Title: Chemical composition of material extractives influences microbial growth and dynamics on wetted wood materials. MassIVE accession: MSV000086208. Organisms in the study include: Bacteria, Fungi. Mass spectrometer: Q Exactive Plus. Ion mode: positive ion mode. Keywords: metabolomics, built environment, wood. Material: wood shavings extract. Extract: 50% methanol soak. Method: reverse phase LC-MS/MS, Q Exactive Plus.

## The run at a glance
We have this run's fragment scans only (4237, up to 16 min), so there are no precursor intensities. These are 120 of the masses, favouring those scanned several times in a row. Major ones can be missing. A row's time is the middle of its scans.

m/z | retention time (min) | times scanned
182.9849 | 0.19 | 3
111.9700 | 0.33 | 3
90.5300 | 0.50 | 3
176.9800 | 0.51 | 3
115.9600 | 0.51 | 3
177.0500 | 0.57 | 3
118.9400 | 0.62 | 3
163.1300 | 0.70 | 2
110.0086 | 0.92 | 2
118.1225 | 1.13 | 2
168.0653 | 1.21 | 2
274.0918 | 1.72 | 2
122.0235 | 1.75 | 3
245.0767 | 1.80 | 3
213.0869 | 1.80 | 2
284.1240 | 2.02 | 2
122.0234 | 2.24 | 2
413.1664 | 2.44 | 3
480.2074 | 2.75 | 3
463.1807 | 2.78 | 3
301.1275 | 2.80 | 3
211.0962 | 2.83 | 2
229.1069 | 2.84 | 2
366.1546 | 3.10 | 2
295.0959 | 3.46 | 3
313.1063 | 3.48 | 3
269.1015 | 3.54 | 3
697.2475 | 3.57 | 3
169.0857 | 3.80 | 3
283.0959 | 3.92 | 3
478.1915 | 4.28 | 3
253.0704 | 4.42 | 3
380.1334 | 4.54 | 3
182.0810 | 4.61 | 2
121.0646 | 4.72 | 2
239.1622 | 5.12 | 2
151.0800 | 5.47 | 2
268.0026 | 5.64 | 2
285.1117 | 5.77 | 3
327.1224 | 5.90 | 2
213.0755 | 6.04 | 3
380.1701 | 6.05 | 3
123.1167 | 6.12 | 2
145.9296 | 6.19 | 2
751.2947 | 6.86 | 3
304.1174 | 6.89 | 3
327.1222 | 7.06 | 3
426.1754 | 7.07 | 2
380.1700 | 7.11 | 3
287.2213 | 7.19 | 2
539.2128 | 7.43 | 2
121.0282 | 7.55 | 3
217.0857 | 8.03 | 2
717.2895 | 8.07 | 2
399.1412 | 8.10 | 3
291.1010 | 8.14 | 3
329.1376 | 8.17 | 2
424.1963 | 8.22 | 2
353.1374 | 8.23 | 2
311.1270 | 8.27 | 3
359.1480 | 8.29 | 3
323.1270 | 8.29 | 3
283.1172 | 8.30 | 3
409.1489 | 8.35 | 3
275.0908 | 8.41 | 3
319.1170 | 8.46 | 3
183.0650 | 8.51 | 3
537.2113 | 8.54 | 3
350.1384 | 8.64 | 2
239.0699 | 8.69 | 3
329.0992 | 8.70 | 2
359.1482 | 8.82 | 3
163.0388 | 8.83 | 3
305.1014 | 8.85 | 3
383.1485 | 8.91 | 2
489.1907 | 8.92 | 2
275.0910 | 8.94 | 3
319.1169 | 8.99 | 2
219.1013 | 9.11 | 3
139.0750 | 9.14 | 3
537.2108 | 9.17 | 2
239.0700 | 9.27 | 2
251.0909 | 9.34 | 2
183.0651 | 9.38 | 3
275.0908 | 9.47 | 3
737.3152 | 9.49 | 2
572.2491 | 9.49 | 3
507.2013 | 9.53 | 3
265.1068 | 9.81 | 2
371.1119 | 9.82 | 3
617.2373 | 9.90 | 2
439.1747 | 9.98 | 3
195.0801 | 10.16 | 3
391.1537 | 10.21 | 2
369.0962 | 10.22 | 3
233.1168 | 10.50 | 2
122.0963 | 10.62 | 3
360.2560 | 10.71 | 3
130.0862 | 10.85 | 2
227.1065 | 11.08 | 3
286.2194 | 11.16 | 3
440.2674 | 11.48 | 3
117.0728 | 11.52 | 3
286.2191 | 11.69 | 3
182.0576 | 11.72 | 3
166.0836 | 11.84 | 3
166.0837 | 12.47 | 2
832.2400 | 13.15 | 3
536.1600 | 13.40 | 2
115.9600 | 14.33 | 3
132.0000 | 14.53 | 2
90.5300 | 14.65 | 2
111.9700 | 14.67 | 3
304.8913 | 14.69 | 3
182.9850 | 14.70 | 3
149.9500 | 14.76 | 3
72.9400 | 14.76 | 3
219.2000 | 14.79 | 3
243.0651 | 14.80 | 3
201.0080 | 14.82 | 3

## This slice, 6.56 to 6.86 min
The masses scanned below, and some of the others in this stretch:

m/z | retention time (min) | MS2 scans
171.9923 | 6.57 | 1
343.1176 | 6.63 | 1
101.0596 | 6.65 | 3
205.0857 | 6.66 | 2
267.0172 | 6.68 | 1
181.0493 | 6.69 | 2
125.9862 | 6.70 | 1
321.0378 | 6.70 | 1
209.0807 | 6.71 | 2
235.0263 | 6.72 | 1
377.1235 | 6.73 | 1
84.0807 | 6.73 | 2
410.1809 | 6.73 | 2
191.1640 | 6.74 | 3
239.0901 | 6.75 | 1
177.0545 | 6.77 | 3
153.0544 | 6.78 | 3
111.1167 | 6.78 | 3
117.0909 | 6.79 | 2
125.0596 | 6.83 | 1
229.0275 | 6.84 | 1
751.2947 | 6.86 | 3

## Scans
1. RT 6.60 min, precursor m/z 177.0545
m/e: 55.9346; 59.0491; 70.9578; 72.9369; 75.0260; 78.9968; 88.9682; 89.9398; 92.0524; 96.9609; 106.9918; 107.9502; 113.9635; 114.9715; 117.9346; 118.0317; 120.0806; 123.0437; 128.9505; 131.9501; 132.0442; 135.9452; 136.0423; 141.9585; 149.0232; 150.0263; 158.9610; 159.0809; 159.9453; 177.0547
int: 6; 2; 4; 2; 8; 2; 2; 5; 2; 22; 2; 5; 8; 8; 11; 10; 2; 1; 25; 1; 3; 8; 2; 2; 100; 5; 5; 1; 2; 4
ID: [M+H-H2O]+ of C10H10O4; probably Monoethyl phthalate, CCOC(=O)c1ccccc1C(=O)O or a near isomer. Confidence 0.78.
Annotated peaks:
  177.0547 precursor
  149.0232 C8H5O3+
Ranked candidates for C10H10O4 [M+H-H2O]+:
  0.26 Monoethyl phthalate, CCOC(=O)c1ccccc1C(=O)O
  0.74 none of these

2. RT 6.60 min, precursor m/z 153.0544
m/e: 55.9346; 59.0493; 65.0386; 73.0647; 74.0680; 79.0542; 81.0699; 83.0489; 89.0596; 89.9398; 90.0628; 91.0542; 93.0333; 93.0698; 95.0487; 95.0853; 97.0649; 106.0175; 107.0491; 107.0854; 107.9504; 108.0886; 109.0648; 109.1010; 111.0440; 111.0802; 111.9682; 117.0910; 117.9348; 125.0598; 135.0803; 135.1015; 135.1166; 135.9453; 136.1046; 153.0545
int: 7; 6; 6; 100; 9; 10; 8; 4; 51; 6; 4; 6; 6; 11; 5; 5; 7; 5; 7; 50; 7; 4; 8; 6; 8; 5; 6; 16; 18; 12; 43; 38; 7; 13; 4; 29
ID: Composition C8H9O3+; not identified further.

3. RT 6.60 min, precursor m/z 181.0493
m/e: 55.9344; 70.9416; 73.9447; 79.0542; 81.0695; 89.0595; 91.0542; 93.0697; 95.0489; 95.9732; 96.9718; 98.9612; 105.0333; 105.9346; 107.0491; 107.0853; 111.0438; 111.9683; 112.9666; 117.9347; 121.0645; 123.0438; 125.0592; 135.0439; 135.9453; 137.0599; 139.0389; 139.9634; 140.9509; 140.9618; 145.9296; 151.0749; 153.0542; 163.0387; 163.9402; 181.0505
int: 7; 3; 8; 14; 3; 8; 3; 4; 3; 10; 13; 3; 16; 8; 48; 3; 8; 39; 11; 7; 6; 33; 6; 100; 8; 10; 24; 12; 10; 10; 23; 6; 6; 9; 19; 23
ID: Ion C9H9O4+, likely [M+H]+ of C9H8O4; structure open. Confidence 0.93.
Annotated peaks:
  181.0505 precursor
  163.0387 C9H7O3+
  153.0542 C8H9O3+
  139.0389 C7H7O3+
  137.0599 C8H9O2+
  135.0439 C8H7O2+
  125.0592 C7H9O2+
  123.0438 C7H7O2+
  111.0438 C6H7O2+
  107.0491 C7H7O+
  105.0333 C7H5O+
  79.0542 C6H7+

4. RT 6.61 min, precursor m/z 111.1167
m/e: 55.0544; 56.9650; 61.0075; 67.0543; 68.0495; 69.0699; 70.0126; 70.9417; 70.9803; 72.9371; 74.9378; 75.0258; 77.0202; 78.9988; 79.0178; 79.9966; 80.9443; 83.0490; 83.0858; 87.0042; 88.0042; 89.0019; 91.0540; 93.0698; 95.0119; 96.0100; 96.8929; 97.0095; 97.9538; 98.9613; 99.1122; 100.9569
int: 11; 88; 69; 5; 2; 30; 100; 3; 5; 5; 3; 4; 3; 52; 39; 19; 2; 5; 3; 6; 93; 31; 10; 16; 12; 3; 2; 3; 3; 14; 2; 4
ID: Tentative composition C8H15+. Possibly formed in the source. Some main peaks are unassigned, so the spectrum may be mixed.

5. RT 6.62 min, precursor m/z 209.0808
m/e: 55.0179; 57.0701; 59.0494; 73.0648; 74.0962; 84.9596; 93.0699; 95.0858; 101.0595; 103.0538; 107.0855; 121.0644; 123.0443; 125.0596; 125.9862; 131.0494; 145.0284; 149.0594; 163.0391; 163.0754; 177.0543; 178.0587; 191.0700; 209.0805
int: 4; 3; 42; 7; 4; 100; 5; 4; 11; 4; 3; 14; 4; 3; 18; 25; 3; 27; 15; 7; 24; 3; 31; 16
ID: Composition C11H13O4+; not identified further. Confidence 1.00.
Annotated peaks:
  209.0805 precursor
  191.0700 C11H11O3+
  177.0543 C10H9O3+
  163.0754 C10H11O2+
  163.0391 C9H7O3+
  149.0594 C9H9O2+
  131.0494 C9H7O+
  123.0443 C7H7O2+
  121.0644 C8H9O+
  103.0538 C8H7+
  101.0595 C5H9O2+
  93.0699 C7H9+
  73.0648 C4H9O+
  59.0494 C3H7O+
Ranked candidates for C11H12O4 [M+H]+:
  0.19 Sinapaldehyde, COc1cc(C=CC=O)cc(OC)c1O
  0.06 Methyl ferulate, COC(=O)C=Cc1ccc(O)c(OC)c1
  0.75 none of these

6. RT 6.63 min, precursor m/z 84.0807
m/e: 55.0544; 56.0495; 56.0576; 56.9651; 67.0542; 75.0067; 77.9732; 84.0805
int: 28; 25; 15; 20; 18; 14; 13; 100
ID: Composition C5H10N+; not identified further. A better scan would help confirm this. Confidence 0.98.
Annotated peaks:
  84.0805 precursor
  67.0542 C5H7+
  56.0495 C3H6N+
  55.0544 C4H7+

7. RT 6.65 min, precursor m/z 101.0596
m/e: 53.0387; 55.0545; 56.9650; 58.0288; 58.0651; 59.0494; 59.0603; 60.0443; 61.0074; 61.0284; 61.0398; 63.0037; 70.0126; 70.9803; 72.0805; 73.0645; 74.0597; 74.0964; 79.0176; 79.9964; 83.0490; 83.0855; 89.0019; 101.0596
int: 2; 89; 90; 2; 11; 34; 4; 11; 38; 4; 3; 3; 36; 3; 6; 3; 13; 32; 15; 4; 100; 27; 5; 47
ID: Composition C5H9O2+; not identified further. Possibly formed in the source.

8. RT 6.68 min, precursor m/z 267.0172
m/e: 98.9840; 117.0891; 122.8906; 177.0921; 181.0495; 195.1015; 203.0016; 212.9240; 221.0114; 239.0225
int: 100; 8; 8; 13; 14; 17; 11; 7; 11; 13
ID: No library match. Candidate ion formulas, none certain: C11H8ClN2O4+ 0.16. Mass differences fit CO to 239.0225, CH2O2 to 221.0114, CH2O2 + H2O to 203.0016.

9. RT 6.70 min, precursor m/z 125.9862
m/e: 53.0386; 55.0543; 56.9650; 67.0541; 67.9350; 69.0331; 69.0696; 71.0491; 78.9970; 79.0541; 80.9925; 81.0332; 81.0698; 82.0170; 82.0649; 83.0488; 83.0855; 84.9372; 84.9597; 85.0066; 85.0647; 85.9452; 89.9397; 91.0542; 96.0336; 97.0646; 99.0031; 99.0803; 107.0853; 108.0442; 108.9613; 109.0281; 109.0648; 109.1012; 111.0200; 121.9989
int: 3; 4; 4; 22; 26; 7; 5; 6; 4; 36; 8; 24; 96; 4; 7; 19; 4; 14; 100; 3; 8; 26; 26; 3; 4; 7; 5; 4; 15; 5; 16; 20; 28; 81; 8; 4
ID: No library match. No formula scored well.

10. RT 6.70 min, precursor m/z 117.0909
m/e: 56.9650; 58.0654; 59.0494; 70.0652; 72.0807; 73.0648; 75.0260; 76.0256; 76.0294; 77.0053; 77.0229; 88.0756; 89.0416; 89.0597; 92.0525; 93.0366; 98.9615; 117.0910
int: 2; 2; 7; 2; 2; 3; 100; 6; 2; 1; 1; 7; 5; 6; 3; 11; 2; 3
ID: Tentative composition C6H13O2+. This ion alone may not settle the call. Some main peaks are unassigned, so the spectrum may be mixed.

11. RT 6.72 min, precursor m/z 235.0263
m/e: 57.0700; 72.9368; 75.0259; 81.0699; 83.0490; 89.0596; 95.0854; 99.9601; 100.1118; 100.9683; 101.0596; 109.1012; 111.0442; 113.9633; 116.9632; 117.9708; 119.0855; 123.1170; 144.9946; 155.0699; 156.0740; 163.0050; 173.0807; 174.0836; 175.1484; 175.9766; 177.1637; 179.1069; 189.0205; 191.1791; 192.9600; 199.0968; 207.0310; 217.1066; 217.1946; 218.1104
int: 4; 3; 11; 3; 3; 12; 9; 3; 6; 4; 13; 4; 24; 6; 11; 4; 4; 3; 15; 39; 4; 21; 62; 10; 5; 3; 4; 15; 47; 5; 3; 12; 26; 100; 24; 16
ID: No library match. No formula scored well. Mass differences fit CO to 207.0310, CH2O2 to 189.0205, SO3 to 155.0699. Small ions: 95.0854 C7H11+, 89.0596 C4H9O2+.

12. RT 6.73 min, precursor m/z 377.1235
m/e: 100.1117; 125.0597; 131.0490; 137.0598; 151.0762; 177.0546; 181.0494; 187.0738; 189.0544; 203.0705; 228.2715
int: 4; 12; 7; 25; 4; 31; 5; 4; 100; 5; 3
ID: Tentative composition C19H21O8+. Confidence 0.59.
Annotated peaks:
  203.0705 C12H11O3+
  189.0544 C11H9O3+
  181.0494 C9H9O4+
  177.0546 C10H9O3+
  151.0762 C9H11O2+
  137.0598 C8H9O2+
  131.0490 C9H7O+
  125.0597 C7H9O2+

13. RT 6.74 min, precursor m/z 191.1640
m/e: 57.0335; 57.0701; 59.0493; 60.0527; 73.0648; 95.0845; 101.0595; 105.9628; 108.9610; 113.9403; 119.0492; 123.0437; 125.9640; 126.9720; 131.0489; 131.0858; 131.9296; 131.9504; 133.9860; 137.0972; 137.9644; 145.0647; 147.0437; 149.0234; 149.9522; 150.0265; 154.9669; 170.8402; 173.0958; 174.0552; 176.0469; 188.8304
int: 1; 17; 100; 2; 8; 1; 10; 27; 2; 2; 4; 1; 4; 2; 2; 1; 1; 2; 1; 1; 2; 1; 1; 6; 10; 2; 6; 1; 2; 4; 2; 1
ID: Ion C10H23O3+, likely [M+H]+ of C10H22O3; structure open. Confidence 0.81. Likely class: Organooxygen compounds.
Annotated peaks:
  101.0595 C5H9O2+
  73.0648 C4H9O+
  59.0493 C3H7O+
  57.0701 C4H9+
Ranked candidates for C10H22O3 [M+H]+:
  0.18 1-(1-butoxypropan-2-yloxy)propan-2-ol, CCCCOCC(C)OCC(C)O
  0.05 2-(2-butoxypropoxy)propan-1-ol, CCCCOC(C)COC(C)CO
  0.77 none of these

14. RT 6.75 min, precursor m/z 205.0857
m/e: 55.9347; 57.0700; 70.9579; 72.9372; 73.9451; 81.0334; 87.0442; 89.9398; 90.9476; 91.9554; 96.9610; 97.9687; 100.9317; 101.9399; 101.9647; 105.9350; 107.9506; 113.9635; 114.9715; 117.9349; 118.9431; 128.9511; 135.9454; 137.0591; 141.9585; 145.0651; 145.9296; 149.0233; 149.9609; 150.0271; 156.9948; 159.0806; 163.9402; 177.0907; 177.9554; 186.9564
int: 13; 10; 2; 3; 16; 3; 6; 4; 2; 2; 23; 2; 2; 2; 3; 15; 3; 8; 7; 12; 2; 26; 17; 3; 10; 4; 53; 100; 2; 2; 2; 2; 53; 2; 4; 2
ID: [M+H-H2O]+ of C12H14O4; best candidate, uncertain: Monobutyl phthalate, CCCCOC(=O)c1ccccc1C(=O)O. Some main peaks are unassigned, so the spectrum may be mixed.

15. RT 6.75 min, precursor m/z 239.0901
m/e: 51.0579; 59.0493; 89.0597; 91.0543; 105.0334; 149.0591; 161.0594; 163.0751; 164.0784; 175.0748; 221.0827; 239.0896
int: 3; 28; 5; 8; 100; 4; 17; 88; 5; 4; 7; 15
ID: [M+Na]+ of C10H16O5; best candidate, uncertain: Lactone G (AA-DEG), O=C1CCCCC(=O)OCCOCCO1. This ion alone may not settle the call. Confidence 0.56.
Annotated peaks:
  239.0896 precursor
  163.0751 C10H11O2+
  161.0594 C10H9O2+
  149.0591 C9H9O2+
  105.0334 C7H5O+
  91.0543 C7H7+
  89.0597 C4H9O2+
  59.0493 C3H7O+

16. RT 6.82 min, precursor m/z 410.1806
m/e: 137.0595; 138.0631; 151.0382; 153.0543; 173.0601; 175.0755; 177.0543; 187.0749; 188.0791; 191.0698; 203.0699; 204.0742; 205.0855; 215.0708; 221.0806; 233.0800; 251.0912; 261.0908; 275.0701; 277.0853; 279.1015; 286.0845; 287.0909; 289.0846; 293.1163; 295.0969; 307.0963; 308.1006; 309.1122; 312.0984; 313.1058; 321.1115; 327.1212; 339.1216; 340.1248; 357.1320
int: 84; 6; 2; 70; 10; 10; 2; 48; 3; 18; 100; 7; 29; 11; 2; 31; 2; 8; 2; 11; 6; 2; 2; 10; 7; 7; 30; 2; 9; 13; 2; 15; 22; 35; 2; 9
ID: Ion C20H28NO8+, likely [M+NH4]+ of C20H24O8; structure open. Confidence 0.99. Likely class: Furanoid lignans.
Annotated peaks:
  357.1320 C20H21O6+
  339.1216 C20H19O5+
  327.1212 C19H19O5+
  321.1115 C20H17O4+
  309.1122 C19H17O4+
  307.0963 C19H15O4+
  295.0969 C18H15O4+
  293.1163 C19H17O3+
  279.1015 C18H15O3+
  277.0853 C18H13O3+
  261.0908 C18H13O2+
  233.0800 C13H13O4+
  215.0708 C13H11O3+
  205.0855 C12H13O3+
  203.0699 C12H11O3+
  191.0698 C11H11O3+
  187.0749 C12H11O2+
  175.0755 C11H11O2+
  173.0601 C11H9O2+
  153.0543 C8H9O3+
  137.0595 C8H9O2+

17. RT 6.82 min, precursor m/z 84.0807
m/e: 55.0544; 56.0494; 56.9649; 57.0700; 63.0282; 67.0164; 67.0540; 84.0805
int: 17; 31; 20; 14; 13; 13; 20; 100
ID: Composition C5H10N+; not identified further. Confidence 1.00.
Annotated peaks:
  84.0805 precursor
  67.0540 C5H7+
  57.0700 C4H9+
  56.0494 C3H6N+
  55.0544 C4H7+

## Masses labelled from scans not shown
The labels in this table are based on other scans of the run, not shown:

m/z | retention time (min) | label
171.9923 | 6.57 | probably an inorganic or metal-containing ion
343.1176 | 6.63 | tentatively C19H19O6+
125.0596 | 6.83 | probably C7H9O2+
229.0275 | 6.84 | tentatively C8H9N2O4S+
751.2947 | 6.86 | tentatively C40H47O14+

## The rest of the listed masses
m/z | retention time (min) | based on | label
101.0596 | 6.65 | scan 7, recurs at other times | probably C5H9O2+ (perhaps background, or a peak's tail)
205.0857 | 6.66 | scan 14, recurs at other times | tentatively Monobutyl phthalate, C12H14O4 [M+H-H2O]+ (the spectrum may be mixed), usually a lab contaminant (perhaps background, or a peak's tail)
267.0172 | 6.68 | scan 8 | no label
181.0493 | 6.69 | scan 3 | probably C9H8O4 [M+H]+
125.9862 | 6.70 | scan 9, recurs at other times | no label (perhaps background, or a peak's tail)
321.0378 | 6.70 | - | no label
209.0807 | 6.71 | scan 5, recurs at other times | C11H13O4+ (perhaps background, or a peak's tail)
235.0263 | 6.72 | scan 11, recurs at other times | no label (perhaps background, or a peak's tail)
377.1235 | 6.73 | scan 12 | tentatively C19H21O8+
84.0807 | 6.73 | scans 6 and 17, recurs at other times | probably C5H10N+ (perhaps background, or a peak's tail)
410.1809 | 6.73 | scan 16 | probably C20H24O8 [M+NH4]+
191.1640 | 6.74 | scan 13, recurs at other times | probably C10H22O3 [M+H]+ (perhaps background, or a peak's tail)
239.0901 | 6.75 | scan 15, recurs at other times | tentatively Lactone G (AA-DEG), C10H16O5 [M+Na]+, usually a lab contaminant (perhaps background, or a peak's tail)
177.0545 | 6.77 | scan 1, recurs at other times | likely Monoethyl phthalate or an isomer, C10H10O4 [M+H-H2O]+, usually a lab contaminant (perhaps background, or a peak's tail)
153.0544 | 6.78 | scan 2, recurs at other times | probably C8H9O3+ (perhaps background, or a peak's tail)
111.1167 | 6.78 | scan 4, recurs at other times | tentatively C8H15+ (the spectrum may be mixed) (perhaps background, or a peak's tail)
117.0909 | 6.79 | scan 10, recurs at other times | tentatively C6H13O2+ (the spectrum may be mixed) (perhaps background, or a peak's tail)